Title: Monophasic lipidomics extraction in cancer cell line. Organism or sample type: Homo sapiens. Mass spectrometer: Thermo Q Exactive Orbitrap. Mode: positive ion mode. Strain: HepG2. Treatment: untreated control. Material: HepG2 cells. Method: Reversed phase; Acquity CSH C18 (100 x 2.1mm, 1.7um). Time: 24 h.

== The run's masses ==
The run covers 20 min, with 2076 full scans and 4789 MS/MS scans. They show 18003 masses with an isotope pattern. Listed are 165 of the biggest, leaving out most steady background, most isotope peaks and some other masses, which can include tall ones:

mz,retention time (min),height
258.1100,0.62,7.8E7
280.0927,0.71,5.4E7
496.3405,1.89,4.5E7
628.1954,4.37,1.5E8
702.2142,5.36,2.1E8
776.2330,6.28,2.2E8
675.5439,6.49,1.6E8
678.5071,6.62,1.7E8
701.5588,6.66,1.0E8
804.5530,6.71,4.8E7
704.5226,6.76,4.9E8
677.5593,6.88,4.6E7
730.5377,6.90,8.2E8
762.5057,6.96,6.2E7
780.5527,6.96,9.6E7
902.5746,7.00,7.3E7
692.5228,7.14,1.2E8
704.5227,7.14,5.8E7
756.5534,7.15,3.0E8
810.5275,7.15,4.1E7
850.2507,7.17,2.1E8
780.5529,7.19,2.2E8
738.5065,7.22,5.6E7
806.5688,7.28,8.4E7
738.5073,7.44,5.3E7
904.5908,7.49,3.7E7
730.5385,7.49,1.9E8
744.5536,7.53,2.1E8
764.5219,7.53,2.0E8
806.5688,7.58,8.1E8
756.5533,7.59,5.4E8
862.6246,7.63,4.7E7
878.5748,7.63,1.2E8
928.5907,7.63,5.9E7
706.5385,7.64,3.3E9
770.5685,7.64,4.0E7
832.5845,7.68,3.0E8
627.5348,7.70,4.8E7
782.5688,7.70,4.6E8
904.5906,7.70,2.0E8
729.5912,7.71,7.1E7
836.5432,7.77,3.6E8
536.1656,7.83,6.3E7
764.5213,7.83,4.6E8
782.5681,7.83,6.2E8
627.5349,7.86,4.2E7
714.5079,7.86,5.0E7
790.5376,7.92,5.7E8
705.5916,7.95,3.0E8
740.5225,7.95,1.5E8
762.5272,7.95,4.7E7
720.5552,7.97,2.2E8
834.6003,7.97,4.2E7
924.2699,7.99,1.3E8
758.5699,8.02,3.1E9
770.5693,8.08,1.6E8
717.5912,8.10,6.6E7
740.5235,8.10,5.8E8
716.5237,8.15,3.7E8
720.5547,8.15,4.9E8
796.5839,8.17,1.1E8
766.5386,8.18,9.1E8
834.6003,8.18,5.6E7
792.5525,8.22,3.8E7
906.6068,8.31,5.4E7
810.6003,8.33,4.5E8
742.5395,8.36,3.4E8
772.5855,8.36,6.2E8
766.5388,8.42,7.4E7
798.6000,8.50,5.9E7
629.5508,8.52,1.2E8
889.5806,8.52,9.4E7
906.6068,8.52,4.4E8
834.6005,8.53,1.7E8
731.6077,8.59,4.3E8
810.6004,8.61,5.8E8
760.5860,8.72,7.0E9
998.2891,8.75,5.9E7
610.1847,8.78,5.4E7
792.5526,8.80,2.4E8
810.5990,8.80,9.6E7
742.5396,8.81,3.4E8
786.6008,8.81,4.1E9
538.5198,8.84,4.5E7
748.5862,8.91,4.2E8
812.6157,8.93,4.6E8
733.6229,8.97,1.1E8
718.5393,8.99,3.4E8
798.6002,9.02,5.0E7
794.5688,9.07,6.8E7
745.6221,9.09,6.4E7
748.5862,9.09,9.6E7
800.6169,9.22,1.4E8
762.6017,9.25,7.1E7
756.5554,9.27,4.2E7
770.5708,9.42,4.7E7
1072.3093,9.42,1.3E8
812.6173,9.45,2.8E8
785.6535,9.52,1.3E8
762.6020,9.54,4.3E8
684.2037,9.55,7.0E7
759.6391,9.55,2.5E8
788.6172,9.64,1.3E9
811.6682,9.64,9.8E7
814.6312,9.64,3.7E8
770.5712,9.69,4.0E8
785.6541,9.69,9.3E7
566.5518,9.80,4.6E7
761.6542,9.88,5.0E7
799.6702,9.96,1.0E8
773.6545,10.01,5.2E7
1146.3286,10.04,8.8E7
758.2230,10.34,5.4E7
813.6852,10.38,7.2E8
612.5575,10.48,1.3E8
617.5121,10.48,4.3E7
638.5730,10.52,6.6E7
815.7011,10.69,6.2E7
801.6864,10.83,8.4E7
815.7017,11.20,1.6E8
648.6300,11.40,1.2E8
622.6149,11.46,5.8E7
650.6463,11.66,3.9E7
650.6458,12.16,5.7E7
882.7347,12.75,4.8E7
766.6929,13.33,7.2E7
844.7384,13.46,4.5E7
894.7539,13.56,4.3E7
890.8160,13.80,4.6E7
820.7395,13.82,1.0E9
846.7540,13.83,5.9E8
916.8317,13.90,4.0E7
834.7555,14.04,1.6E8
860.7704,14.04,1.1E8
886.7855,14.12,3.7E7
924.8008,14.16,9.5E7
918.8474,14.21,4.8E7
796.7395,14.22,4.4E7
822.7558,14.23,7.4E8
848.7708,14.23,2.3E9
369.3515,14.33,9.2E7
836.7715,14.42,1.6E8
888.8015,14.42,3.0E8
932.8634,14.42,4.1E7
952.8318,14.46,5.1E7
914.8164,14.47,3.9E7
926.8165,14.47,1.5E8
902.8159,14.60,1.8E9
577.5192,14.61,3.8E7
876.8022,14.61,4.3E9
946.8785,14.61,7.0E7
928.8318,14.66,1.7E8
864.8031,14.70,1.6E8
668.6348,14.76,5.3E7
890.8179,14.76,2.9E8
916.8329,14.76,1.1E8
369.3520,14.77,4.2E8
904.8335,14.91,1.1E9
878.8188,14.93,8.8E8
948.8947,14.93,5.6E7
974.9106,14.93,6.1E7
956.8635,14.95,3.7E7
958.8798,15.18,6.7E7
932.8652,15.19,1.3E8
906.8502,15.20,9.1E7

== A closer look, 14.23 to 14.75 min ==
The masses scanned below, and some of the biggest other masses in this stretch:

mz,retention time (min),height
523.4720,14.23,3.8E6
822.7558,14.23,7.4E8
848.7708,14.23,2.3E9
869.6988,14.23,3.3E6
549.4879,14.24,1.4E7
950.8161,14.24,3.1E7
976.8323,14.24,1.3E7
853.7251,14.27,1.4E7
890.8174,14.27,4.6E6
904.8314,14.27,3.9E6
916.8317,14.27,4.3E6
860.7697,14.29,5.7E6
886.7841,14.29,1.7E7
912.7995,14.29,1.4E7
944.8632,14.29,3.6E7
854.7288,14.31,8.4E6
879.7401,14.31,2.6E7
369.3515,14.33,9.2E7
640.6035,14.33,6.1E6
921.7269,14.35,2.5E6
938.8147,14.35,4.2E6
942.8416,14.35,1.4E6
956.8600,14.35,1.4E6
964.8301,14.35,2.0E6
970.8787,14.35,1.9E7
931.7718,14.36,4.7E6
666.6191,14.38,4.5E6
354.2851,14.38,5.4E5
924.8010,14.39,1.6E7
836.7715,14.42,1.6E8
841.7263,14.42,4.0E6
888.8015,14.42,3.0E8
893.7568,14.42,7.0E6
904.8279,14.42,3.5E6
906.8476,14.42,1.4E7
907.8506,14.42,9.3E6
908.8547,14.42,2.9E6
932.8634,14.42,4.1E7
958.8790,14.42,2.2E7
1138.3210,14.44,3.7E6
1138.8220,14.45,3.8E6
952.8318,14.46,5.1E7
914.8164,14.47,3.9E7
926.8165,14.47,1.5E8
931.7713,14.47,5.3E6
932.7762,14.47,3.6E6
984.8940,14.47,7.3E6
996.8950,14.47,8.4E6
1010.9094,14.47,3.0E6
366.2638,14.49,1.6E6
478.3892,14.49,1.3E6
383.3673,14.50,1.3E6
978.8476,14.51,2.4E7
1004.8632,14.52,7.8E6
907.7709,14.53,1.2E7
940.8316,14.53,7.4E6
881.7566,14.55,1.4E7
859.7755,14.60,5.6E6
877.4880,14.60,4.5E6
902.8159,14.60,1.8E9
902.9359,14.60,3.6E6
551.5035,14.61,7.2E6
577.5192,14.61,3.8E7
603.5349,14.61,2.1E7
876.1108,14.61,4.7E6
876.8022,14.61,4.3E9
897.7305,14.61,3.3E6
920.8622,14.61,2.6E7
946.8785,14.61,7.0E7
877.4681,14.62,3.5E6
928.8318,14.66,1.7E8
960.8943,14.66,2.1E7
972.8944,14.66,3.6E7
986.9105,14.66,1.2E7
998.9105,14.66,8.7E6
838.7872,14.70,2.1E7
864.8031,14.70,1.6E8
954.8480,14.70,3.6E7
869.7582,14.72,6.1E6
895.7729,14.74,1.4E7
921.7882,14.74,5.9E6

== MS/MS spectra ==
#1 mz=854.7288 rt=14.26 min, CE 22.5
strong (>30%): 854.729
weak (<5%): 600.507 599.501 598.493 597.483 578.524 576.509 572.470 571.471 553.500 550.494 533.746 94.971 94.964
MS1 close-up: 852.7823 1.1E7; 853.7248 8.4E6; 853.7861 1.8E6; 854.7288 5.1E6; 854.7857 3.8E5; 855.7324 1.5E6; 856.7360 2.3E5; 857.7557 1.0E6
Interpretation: Composition C53H98NaO6+; not identified further. Class: Glycerolipids. What was isolated is the M+1 isotope of that ion.

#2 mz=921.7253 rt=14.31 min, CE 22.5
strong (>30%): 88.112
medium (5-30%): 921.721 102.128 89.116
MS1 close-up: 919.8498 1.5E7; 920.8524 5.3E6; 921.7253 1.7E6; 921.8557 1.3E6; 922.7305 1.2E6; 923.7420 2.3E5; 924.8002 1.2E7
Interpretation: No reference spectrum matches. No confident formula. By mass alone: 102.128 C6H16N+, 88.112 C5H14N+.

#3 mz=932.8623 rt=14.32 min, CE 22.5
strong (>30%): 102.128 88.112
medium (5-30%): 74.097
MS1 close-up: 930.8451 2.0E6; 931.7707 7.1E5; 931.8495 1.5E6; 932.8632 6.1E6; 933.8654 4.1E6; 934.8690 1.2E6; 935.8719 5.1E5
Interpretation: Ion formula probably C59H114NO6+.

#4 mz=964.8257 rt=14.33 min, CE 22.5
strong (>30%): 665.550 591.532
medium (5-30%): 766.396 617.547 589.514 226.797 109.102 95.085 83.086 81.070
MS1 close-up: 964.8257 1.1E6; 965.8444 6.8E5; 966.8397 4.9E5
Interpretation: Ion formula probably C62H108NO6+. What was isolated is the M+2 isotope of that ion.

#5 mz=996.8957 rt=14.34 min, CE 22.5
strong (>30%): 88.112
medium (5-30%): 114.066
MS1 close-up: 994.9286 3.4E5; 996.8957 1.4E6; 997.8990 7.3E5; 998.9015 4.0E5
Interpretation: Ion formula probably C64H118NO6+. A better scan would help confirm this.

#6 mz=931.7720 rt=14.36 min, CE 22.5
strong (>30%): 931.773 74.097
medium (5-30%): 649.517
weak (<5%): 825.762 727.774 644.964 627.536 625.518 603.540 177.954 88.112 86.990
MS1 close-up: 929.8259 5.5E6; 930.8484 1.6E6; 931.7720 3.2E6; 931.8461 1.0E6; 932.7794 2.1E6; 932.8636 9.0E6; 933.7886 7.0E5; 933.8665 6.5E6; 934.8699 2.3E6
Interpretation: Composition C59H104NaO6+; not identified further. Another ion of the same compound would help confirm this.

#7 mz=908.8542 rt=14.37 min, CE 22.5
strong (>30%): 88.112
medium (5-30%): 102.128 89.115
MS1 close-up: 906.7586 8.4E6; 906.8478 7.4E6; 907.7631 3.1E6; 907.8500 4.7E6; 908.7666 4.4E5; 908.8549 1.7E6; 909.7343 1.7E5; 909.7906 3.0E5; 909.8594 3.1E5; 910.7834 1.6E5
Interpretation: Ion formula probably C57H112NO6+. What was isolated is the M+2 isotope of that ion.

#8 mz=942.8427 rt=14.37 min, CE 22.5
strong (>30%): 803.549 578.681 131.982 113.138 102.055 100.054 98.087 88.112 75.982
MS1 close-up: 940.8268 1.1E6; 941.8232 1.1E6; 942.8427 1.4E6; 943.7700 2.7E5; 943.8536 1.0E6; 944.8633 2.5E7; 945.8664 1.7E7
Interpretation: Ion formula probably C60H112NO6+. A better scan would help confirm this. Much of the strong signal is not assigned to this ion.

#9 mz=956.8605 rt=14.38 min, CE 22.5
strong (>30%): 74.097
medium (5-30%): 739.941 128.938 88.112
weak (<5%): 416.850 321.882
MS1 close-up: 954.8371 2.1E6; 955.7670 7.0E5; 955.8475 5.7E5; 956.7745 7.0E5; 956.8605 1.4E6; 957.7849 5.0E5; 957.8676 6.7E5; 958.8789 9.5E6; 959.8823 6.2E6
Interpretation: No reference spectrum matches. No confident formula. By mass alone: 88.112 C5H14N+, 74.097 C4H12N+.

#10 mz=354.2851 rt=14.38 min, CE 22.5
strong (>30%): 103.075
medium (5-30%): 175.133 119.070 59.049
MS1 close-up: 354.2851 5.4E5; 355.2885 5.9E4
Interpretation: Ion C17H40NO6+, likely [M+NH4]+ of C17H36O6; structure open.
Peak assignments:
  m/z 175.133 C9H19O3+
  m/z 119.070 C5H11O3+
  m/z 103.075 C5H11O2+
  m/z 59.049 C3H7O+
Possible structures for C17H36O6 [M+NH4]+ (probability):
  CCCCOCCOCCOCOCCOCCOCCCC, p=24%
  none of these, p=76%

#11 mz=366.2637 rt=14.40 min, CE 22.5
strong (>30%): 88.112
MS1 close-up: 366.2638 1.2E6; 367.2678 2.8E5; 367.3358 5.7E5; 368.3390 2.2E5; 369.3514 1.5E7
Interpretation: Ion formula probably C21H36NO4+.
Peak assignments:
  m/z 88.112 C5H14N+

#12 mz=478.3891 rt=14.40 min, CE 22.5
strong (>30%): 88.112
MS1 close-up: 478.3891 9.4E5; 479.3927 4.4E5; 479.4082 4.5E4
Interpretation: Composition C29H52NO4+; not identified further.
Peak assignments:
  m/z 88.112 C5H14N+

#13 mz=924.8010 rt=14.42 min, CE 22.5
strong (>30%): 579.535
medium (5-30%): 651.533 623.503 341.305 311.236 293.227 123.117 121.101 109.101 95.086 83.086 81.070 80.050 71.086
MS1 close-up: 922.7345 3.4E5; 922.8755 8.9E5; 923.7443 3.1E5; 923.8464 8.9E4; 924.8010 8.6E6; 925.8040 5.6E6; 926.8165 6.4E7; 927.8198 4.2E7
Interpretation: [M+NH4]+ of TG 56:6, C59H102O6 (rule-based lipid annotation).
Peak assignments:
  m/z 651.533 C43H71O4+
  m/z 623.503 C41H67O4+
  m/z 579.535 C37H71O4+
  m/z 341.305 C21H41O3+
  m/z 311.236 C22H31O+
  m/z 293.227 C22H29+
  m/z 123.117 C9H15+
  m/z 121.101 C9H13+
  m/z 109.101 C8H13+
  m/z 95.086 C7H11+
  m/z 83.086 C6H11+
  m/z 81.070 C6H9+
  m/z 80.050 C5H6N+
  m/z 71.086 C5H11+

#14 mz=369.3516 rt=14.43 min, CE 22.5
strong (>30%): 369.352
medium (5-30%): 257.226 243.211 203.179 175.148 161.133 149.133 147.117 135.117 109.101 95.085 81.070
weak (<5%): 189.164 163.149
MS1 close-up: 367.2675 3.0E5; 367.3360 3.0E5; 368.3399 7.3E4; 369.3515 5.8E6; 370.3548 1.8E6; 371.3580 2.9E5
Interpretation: Composition C27H45+; not identified further.
Peak assignments:
  m/z 369.352 C27H45+ (precursor)
  m/z 257.226 C19H29+
  m/z 243.211 C18H27+
  m/z 203.179 C15H23+
  m/z 189.164 C14H21+
  m/z 175.148 C13H19+
  m/z 163.149 C12H19+
  m/z 161.133 C12H17+
  m/z 149.133 C11H17+
  m/z 147.117 C11H15+
  m/z 135.117 C10H15+
  m/z 109.101 C8H13+
  m/z 95.085 C7H11+
  m/z 81.070 C6H9+

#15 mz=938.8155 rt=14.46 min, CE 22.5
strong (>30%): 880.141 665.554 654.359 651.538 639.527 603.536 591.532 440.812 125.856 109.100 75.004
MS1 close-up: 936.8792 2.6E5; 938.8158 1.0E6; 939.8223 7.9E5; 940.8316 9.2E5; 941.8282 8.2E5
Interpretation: Ion C60H108NO6+, likely [M+NH4]+ of C60H104O6; structure open. Class: Glycerolipids.
Peak assignments:
  m/z 665.554 C44H73O4+
  m/z 651.538 C43H71O4+
  m/z 603.536 C39H71O4+
  m/z 591.532 C38H71O4+
  m/z 109.100 C8H13+

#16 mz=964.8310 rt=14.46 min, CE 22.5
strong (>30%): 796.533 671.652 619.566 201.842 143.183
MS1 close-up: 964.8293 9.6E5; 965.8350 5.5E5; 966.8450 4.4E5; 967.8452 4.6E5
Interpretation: Ion formula probably C62H110NO6+.

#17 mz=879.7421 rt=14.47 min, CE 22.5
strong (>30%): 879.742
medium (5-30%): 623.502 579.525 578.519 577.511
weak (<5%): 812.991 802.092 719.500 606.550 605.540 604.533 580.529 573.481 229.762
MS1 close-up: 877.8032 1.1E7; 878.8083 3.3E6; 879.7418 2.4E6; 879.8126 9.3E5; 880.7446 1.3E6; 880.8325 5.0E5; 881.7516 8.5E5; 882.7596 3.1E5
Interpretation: Ion formula probably C57H99O6+. A better scan would help confirm this.

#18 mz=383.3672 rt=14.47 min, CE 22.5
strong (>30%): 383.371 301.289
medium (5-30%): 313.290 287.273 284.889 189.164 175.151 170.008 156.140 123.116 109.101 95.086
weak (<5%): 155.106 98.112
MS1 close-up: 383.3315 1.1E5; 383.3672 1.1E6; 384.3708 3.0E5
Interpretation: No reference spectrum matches. Formula candidates: C28H47+ 0.84. Under C28H47+: fragment formulas: 313.290 C23H37+, 301.289 C22H37+, 287.273 C21H35+, 189.164 C14H21+, 123.116 C9H15+, 109.101 C8H13+, 95.086 C7H11+.

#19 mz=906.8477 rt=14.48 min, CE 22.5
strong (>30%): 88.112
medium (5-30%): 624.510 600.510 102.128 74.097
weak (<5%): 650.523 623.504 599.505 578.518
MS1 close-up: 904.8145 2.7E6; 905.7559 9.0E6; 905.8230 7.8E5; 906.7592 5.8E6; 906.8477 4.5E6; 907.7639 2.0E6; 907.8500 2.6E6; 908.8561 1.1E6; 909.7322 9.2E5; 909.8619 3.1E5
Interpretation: Ion formula probably C57H112NO6+. A better scan would help confirm this. The spectrum may be mixed.

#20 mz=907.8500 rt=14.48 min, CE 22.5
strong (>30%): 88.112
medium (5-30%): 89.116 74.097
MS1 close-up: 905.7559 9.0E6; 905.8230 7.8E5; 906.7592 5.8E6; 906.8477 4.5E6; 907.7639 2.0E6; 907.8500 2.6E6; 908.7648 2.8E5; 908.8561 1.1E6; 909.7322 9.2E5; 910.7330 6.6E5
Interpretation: Ion formula probably C57H112NO6+. What was isolated is the M+1 isotope of that ion.

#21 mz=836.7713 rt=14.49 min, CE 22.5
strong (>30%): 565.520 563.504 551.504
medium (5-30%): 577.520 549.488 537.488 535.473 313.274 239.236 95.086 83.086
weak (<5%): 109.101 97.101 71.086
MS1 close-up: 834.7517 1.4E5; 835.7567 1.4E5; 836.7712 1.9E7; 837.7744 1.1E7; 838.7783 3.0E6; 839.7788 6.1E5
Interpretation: [M+NH4]+ of TG 49:1, C52H98O6 (rule-based lipid annotation).
Peak assignments:
  m/z 577.520 C37H69O4+
  m/z 565.520 C36H69O4+
  m/z 563.504 C36H67O4+
  m/z 551.504 C35H67O4+
  m/z 549.488 C35H65O4+
  m/z 537.488 C34H65O4+
  m/z 535.473 C34H63O4+
  m/z 313.274 C19H37O3+
  m/z 239.236 C16H31O+
  m/z 109.101 C8H13+
  m/z 97.101 C7H13+
  m/z 95.086 C7H11+
  m/z 83.086 C6H11+
  m/z 71.086 C5H11+

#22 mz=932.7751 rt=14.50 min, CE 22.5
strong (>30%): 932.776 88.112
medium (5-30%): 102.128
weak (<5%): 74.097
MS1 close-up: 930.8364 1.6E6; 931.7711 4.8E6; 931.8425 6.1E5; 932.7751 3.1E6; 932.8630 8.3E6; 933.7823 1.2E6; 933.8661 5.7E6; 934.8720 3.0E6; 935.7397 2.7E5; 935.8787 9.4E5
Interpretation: Composition C59H104NaO6+; not identified further. What was isolated is the M+1 isotope of that ion. The spectrum may be mixed.

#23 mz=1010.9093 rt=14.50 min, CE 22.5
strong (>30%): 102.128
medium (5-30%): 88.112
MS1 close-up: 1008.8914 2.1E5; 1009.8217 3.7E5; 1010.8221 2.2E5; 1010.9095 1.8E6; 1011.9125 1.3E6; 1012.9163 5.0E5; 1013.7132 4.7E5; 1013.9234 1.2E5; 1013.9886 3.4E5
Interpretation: Ion formula probably C65H120NO6+. A better scan would help confirm this.

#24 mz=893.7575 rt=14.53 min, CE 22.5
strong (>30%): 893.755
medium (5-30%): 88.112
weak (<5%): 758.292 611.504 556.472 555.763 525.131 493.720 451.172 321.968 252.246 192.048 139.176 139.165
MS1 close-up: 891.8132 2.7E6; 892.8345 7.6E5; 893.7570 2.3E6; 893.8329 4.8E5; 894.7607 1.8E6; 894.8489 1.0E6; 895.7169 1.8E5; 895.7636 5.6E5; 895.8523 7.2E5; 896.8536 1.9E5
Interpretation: Ion formula probably C56H102NaO6+. A better scan would help confirm this.

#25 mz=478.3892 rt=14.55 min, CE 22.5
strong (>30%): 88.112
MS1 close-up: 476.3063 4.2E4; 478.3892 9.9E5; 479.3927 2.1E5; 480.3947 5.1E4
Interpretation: Ion formula probably C29H52NO4+. Class: Steroids and steroid derivatives.
Peak assignments:
  m/z 88.112 C5H14N+

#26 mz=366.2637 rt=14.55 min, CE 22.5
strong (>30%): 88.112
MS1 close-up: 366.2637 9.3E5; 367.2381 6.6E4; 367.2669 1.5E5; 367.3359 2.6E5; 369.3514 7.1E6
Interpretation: Ion formula probably C21H36NO4+.
Peak assignments:
  m/z 88.112 C5H14N+
Possible structures for C21H32O4 [M+NH4]+ (probability):
  CC(=O)C1(O)CCC2C3CCC4CC(O)CCC4(C)C3C(=O)CC21C, p=11%
  none of these, p=89%

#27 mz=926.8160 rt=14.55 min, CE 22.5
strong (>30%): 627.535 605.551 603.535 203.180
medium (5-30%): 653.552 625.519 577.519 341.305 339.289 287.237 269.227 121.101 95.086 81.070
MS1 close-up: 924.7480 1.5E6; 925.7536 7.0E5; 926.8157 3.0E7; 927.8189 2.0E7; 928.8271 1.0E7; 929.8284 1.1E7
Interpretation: Level 3: TG 56:5 | C59H104O6 | [M+NH4]+.
Peak assignments:
  m/z 653.552 C43H73O4+
  m/z 627.535 C41H71O4+
  m/z 625.519 C41H69O4+
  m/z 605.551 C39H73O4+
  m/z 603.535 C39H71O4+
  m/z 577.519 C37H69O4+
  m/z 341.305 C21H41O3+
  m/z 339.289 C21H39O3+
  m/z 287.237 C20H31O+
  m/z 269.227 C20H29+
  m/z 203.180 C15H23+
  m/z 121.101 C9H13+
  m/z 95.086 C7H11+
  m/z 81.070 C6H9+

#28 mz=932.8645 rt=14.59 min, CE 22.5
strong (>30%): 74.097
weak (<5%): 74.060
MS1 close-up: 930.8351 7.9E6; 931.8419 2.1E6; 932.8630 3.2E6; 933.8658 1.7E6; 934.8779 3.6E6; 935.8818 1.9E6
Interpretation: Ion formula probably C59H114NO6+. A better scan would help confirm this.

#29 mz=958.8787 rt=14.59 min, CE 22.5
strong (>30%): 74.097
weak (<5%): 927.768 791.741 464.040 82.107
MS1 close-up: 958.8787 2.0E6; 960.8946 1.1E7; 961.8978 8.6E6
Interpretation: Ion formula probably C61H116NO6+.

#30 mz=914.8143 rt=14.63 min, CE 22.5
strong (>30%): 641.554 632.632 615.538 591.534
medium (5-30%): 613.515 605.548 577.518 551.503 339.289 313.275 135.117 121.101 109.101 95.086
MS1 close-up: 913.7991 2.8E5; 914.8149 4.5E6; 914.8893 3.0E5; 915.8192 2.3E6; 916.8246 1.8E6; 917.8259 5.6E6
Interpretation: Composition C58H108NO6+; not identified further. Class: Glycerolipids.
Peak assignments:
  m/z 641.554 C42H73O4+
  m/z 632.632 C42H82NO2+
  m/z 615.538 C40H71O4+
  m/z 605.548 C39H73O4+
  m/z 591.534 C38H71O4+
  m/z 577.518 C37H69O4+
  m/z 551.503 C35H67O4+
  m/z 339.289 C21H39O3+
  m/z 313.275 C19H37O3+
  m/z 135.117 C10H15+
  m/z 121.101 C9H13+
  m/z 109.101 C8H13+
  m/z 95.086 C7H11+

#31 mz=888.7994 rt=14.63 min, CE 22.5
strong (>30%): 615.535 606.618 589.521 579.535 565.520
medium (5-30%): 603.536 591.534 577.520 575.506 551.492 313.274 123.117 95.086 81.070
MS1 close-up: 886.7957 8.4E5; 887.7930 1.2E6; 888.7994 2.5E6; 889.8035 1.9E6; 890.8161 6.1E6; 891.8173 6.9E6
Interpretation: Composition C56H106NO6+; not identified further. Class: Glycerolipids.
Peak assignments:
  m/z 615.535 C40H71O4+
  m/z 606.618 C40H80NO2+
  m/z 603.536 C39H71O4+
  m/z 591.534 C38H71O4+
  m/z 589.521 C38H69O4+
  m/z 579.535 C37H71O4+
  m/z 577.520 C37H69O4+
  m/z 575.506 C37H67O4+
  m/z 565.520 C36H69O4+
  m/z 313.274 C19H37O3+
  m/z 123.117 C9H15+
  m/z 95.086 C7H11+
  m/z 81.070 C6H9+

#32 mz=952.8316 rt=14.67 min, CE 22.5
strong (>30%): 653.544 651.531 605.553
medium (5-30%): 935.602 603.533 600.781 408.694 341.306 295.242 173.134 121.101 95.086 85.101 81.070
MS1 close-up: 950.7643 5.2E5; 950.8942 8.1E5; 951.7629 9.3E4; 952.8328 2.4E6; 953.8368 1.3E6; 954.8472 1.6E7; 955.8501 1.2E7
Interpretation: Composition C61H110NO6+; not identified further. Class: Glycerolipids.
Peak assignments:
  m/z 651.531 C43H71O4+
  m/z 603.533 C39H71O4+
  m/z 341.306 C21H41O3+
  m/z 295.242 C22H31+
  m/z 121.101 C9H13+
  m/z 95.086 C7H11+
  m/z 85.101 C6H13+
  m/z 81.070 C6H9+

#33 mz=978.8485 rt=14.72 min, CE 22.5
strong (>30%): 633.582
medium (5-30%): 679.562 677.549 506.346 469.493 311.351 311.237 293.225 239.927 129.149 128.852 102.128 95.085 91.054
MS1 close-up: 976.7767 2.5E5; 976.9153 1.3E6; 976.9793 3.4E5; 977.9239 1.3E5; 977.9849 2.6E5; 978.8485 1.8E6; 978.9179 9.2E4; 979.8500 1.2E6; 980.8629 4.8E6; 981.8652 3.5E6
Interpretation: Ion C63H112NO6+, likely [M+NH4]+ of C63H108O6; structure open.
Peak assignments:
  m/z 679.562 C45H75O4+
  m/z 677.549 C45H73O4+
  m/z 633.582 C41H77O4+
  m/z 506.346 C29H48NO6+
  m/z 311.237 C22H31O+
  m/z 293.225 C22H29+
  m/z 95.085 C7H11+
  m/z 91.054 C7H7+

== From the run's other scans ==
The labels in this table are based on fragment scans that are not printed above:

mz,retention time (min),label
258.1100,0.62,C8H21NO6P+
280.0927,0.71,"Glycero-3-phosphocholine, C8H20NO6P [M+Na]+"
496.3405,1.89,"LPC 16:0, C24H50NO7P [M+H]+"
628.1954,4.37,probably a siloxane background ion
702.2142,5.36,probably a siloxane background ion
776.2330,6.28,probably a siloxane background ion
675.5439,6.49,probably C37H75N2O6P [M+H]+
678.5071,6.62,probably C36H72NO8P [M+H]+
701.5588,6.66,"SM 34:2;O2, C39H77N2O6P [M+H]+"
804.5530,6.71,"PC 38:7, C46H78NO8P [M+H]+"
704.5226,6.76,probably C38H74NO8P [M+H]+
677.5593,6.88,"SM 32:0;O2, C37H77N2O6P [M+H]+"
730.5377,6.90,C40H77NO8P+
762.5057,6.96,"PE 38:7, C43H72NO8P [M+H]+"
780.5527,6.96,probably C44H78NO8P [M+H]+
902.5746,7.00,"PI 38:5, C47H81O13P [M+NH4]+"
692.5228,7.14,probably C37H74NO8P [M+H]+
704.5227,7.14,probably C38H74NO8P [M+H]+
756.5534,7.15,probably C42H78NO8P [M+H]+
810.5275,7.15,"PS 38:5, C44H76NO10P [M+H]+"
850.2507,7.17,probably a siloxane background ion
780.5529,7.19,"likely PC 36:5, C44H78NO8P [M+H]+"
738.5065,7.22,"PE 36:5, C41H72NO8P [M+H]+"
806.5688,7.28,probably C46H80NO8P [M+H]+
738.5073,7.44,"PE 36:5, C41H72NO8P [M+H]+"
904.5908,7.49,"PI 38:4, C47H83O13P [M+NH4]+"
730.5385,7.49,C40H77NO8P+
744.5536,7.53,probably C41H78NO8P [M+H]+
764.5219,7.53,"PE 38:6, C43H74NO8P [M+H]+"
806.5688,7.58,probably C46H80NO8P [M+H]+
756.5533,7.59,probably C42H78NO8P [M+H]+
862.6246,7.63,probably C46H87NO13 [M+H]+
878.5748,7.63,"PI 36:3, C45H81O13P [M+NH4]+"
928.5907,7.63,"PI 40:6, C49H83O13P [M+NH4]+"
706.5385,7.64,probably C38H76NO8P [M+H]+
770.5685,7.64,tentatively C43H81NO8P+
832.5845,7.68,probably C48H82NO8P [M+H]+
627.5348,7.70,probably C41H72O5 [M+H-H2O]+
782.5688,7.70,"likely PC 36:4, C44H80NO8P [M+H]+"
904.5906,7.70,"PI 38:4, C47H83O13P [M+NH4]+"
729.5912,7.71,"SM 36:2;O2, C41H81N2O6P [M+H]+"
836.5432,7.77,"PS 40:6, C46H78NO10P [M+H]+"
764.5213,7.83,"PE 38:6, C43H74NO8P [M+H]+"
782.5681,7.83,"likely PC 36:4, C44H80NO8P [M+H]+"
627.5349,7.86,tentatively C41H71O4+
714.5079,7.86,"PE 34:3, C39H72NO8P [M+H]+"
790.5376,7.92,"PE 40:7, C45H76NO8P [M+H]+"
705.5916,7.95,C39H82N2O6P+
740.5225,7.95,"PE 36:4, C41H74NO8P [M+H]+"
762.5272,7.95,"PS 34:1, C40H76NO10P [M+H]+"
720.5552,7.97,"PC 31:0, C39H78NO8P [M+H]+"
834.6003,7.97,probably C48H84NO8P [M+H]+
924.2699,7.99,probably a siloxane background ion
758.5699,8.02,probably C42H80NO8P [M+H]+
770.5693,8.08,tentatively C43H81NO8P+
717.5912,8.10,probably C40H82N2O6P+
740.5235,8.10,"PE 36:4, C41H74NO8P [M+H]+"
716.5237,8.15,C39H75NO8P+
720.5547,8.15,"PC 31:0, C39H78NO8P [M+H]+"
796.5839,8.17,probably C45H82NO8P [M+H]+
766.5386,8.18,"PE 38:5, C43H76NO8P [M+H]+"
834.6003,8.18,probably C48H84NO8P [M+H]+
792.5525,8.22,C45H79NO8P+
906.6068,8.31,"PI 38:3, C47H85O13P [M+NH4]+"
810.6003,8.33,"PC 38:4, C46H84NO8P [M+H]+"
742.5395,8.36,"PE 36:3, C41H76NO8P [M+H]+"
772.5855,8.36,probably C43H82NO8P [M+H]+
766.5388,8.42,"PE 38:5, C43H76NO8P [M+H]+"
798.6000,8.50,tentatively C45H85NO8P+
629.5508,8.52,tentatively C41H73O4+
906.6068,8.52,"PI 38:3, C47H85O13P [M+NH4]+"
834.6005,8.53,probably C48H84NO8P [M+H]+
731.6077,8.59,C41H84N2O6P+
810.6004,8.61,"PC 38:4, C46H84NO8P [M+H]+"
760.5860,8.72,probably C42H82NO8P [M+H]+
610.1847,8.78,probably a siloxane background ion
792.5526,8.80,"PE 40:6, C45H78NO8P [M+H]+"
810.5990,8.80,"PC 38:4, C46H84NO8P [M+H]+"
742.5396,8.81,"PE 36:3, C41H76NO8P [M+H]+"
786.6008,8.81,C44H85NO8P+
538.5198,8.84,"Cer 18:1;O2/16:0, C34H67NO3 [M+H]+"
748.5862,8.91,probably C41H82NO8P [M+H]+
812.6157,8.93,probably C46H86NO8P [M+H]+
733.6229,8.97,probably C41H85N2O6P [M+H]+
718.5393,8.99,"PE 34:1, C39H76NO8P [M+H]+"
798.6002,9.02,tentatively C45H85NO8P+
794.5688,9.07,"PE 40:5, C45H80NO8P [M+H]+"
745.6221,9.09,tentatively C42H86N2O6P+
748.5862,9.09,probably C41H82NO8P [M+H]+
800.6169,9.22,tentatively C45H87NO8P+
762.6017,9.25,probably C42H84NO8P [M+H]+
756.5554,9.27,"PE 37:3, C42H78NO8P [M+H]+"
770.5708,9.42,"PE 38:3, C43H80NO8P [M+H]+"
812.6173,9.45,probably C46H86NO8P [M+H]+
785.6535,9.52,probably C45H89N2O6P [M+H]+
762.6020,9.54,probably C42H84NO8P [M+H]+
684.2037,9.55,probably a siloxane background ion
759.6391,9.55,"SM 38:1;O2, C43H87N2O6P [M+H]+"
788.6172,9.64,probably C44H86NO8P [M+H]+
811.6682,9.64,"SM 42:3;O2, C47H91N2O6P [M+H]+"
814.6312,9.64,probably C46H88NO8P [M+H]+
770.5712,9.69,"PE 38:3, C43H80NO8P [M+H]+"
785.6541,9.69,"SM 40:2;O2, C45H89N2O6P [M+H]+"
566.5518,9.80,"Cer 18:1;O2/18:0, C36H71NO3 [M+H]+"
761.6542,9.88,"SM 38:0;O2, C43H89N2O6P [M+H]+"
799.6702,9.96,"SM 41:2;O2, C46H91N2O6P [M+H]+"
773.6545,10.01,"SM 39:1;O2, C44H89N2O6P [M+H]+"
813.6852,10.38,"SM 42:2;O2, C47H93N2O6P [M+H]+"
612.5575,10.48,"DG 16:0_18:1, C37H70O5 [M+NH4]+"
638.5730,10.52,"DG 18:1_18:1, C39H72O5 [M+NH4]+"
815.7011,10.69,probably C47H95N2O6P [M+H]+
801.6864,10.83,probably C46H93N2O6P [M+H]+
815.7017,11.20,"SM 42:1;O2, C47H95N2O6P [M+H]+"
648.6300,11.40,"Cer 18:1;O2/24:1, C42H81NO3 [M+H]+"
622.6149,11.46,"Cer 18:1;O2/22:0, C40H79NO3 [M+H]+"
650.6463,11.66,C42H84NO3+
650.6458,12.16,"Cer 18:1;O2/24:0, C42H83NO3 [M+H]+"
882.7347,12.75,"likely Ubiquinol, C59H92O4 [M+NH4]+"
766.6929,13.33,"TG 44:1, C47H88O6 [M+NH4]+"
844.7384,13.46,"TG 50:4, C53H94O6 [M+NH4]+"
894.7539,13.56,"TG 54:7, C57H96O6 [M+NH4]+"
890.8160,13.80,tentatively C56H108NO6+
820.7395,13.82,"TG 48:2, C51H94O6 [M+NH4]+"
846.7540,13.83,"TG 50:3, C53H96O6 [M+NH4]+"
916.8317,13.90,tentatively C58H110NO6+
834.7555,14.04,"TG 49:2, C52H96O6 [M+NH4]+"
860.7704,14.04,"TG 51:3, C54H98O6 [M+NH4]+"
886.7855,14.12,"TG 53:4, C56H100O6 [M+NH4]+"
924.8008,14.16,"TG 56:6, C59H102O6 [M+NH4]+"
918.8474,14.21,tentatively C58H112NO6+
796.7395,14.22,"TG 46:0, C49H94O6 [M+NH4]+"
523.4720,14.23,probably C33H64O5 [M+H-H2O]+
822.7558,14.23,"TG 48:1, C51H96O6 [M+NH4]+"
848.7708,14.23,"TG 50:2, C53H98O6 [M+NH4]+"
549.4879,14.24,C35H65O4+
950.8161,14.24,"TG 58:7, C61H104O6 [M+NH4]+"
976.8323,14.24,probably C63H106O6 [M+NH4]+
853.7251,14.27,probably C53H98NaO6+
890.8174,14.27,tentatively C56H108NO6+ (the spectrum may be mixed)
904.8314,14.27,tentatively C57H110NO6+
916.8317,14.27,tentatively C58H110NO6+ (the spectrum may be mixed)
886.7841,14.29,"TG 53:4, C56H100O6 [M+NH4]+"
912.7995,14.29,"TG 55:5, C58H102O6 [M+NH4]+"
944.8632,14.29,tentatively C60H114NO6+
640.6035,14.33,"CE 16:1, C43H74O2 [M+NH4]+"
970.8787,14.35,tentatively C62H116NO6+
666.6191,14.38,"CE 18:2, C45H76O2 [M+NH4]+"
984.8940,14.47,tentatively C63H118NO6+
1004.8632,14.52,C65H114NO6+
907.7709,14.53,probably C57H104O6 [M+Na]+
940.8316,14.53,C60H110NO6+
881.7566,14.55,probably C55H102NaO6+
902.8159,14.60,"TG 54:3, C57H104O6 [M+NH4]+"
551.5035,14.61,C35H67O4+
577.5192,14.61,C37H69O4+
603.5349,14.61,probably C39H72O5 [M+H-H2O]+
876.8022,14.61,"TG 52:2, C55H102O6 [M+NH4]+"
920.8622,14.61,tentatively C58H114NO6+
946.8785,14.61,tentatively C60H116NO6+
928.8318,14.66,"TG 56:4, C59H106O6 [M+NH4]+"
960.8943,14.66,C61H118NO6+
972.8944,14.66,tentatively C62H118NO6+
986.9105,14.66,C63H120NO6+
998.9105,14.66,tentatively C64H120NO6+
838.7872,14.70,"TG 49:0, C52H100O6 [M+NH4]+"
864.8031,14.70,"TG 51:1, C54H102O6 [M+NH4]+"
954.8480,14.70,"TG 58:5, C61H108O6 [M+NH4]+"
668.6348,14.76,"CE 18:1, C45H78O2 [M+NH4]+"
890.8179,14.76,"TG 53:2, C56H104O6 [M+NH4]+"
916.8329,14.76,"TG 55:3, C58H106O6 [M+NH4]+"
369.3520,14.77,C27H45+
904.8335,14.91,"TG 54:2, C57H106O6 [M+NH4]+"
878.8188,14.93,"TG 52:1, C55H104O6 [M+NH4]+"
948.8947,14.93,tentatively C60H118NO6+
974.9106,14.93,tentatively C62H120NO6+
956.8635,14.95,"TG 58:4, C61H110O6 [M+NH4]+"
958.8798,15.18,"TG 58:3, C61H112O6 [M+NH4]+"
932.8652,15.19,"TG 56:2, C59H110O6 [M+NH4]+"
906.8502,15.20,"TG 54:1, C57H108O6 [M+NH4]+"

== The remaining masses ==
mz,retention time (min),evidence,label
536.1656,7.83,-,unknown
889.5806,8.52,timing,probably [M+H]+ of the molecule that gives 906.6068 (PI 38:3)
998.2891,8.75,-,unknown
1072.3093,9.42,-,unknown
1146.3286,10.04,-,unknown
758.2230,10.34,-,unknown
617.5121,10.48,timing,probably [M+Na]+ of the molecule that gives 612.5575 (DG 16:0_18:1)
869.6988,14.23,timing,probably [M+K]+ of the molecule that gives 848.7708 (TG 50:2)
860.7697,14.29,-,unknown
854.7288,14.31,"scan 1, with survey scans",probably an isotope peak of 853.7251
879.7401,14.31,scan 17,tentatively C57H99O6+
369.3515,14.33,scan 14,C27H45+
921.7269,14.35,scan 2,unknown
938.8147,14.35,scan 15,probably C60H104O6 [M+NH4]+
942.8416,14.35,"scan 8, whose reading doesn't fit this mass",unknown
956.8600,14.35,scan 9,unknown
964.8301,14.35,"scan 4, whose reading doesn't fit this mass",unknown
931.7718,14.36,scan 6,probably C59H104NaO6+
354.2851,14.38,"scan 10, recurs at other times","probably C17H36O6 [M+NH4]+ (perhaps background, or a peak's tail)"
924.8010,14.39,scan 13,"TG 56:6, C59H102O6 [M+NH4]+"
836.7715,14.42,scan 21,"TG 49:1, C52H98O6 [M+NH4]+"
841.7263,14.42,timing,probably [M+Na]+ of the molecule that gives 836.7715 (TG 49:1)
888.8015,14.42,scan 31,C56H106NO6+
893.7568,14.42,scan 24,tentatively C56H102NaO6+
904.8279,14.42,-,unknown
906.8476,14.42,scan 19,tentatively C57H112NO6+ (the spectrum may be mixed)
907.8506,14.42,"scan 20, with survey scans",probably an isotope peak of 906.8476
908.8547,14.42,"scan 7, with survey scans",probably an isotope peak of 906.8476
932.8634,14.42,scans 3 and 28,tentatively C59H114NO6+
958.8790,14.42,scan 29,tentatively C61H116NO6+
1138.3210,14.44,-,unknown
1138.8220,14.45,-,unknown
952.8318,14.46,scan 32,C61H110NO6+
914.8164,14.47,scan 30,C58H108NO6+
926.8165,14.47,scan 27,"TG 56:5, C59H104O6 [M+NH4]+"
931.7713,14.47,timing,probably [M+Na]+ of the molecule that gives 926.8165 (TG 56:5)
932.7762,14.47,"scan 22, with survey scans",probably an isotope peak of 931.7713
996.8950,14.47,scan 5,tentatively C64H118NO6+
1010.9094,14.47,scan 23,tentatively C65H120NO6+
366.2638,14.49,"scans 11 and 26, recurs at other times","tentatively C21H36NO4+ (perhaps background, or a peak's tail)"
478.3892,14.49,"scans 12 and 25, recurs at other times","C29H52NO4+ (perhaps background, or a peak's tail)"
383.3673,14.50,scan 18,unknown
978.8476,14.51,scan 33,probably C63H108O6 [M+NH4]+
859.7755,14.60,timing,probably [M+H]+ of the molecule that gives 876.8022 (TG 52:2)
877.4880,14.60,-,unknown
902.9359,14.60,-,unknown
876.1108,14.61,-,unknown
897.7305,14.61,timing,probably [M+K]+ of the molecule that gives 876.8022 (TG 52:2)
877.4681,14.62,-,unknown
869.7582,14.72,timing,probably [M+Na]+ of the molecule that gives 864.8031 (TG 51:1)
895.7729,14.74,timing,probably [M+Na]+ of the molecule that gives 890.8179 (TG 53:2)
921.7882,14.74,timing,probably [M+Na]+ of the molecule that gives 916.8329 (TG 55:3)

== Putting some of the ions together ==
- At 8.52 min, 2 masses probably come from one molecule, PI 38:3 (C47H85O13P): 906.6068 [M+NH4]+ and 889.5806 [M+H]+.
- At 10.48 min, 2 masses probably come from one molecule, DG 16:0_18:1 (C37H70O5): 612.5575 [M+NH4]+ and 617.5121 [M+Na]+.
- At 14.23 min, 2 masses probably come from one molecule, TG 50:2 (C53H98O6): 848.7708 [M+NH4]+ and 869.6988 [M+K]+.
- At 14.42 min, 2 masses probably come from one molecule, TG 49:1 (C52H98O6): 836.7715 [M+NH4]+ and 841.7263 [M+Na]+.
- At 14.47 min, 2 masses probably come from one molecule, TG 56:5 (C59H104O6): 926.8165 [M+NH4]+ and 931.7713 [M+Na]+.
- At 14.61 min, 3 masses probably come from one molecule, TG 52:2 (C55H102O6): 876.8022 [M+NH4]+, 859.7755 [M+H]+ and 897.7305 [M+K]+.
- At 14.70 min, 2 masses probably come from one molecule, TG 51:1 (C54H102O6): 864.8031 [M+NH4]+ and 869.7582 [M+Na]+.
- At 14.76 min, 2 masses probably come from one molecule, TG 53:2 (C56H104O6): 890.8179 [M+NH4]+ and 895.7729 [M+Na]+.
- At 14.76 min, 2 masses probably come from one molecule, TG 55:3 (C58H106O6): 916.8329 [M+NH4]+ and 921.7882 [M+Na]+.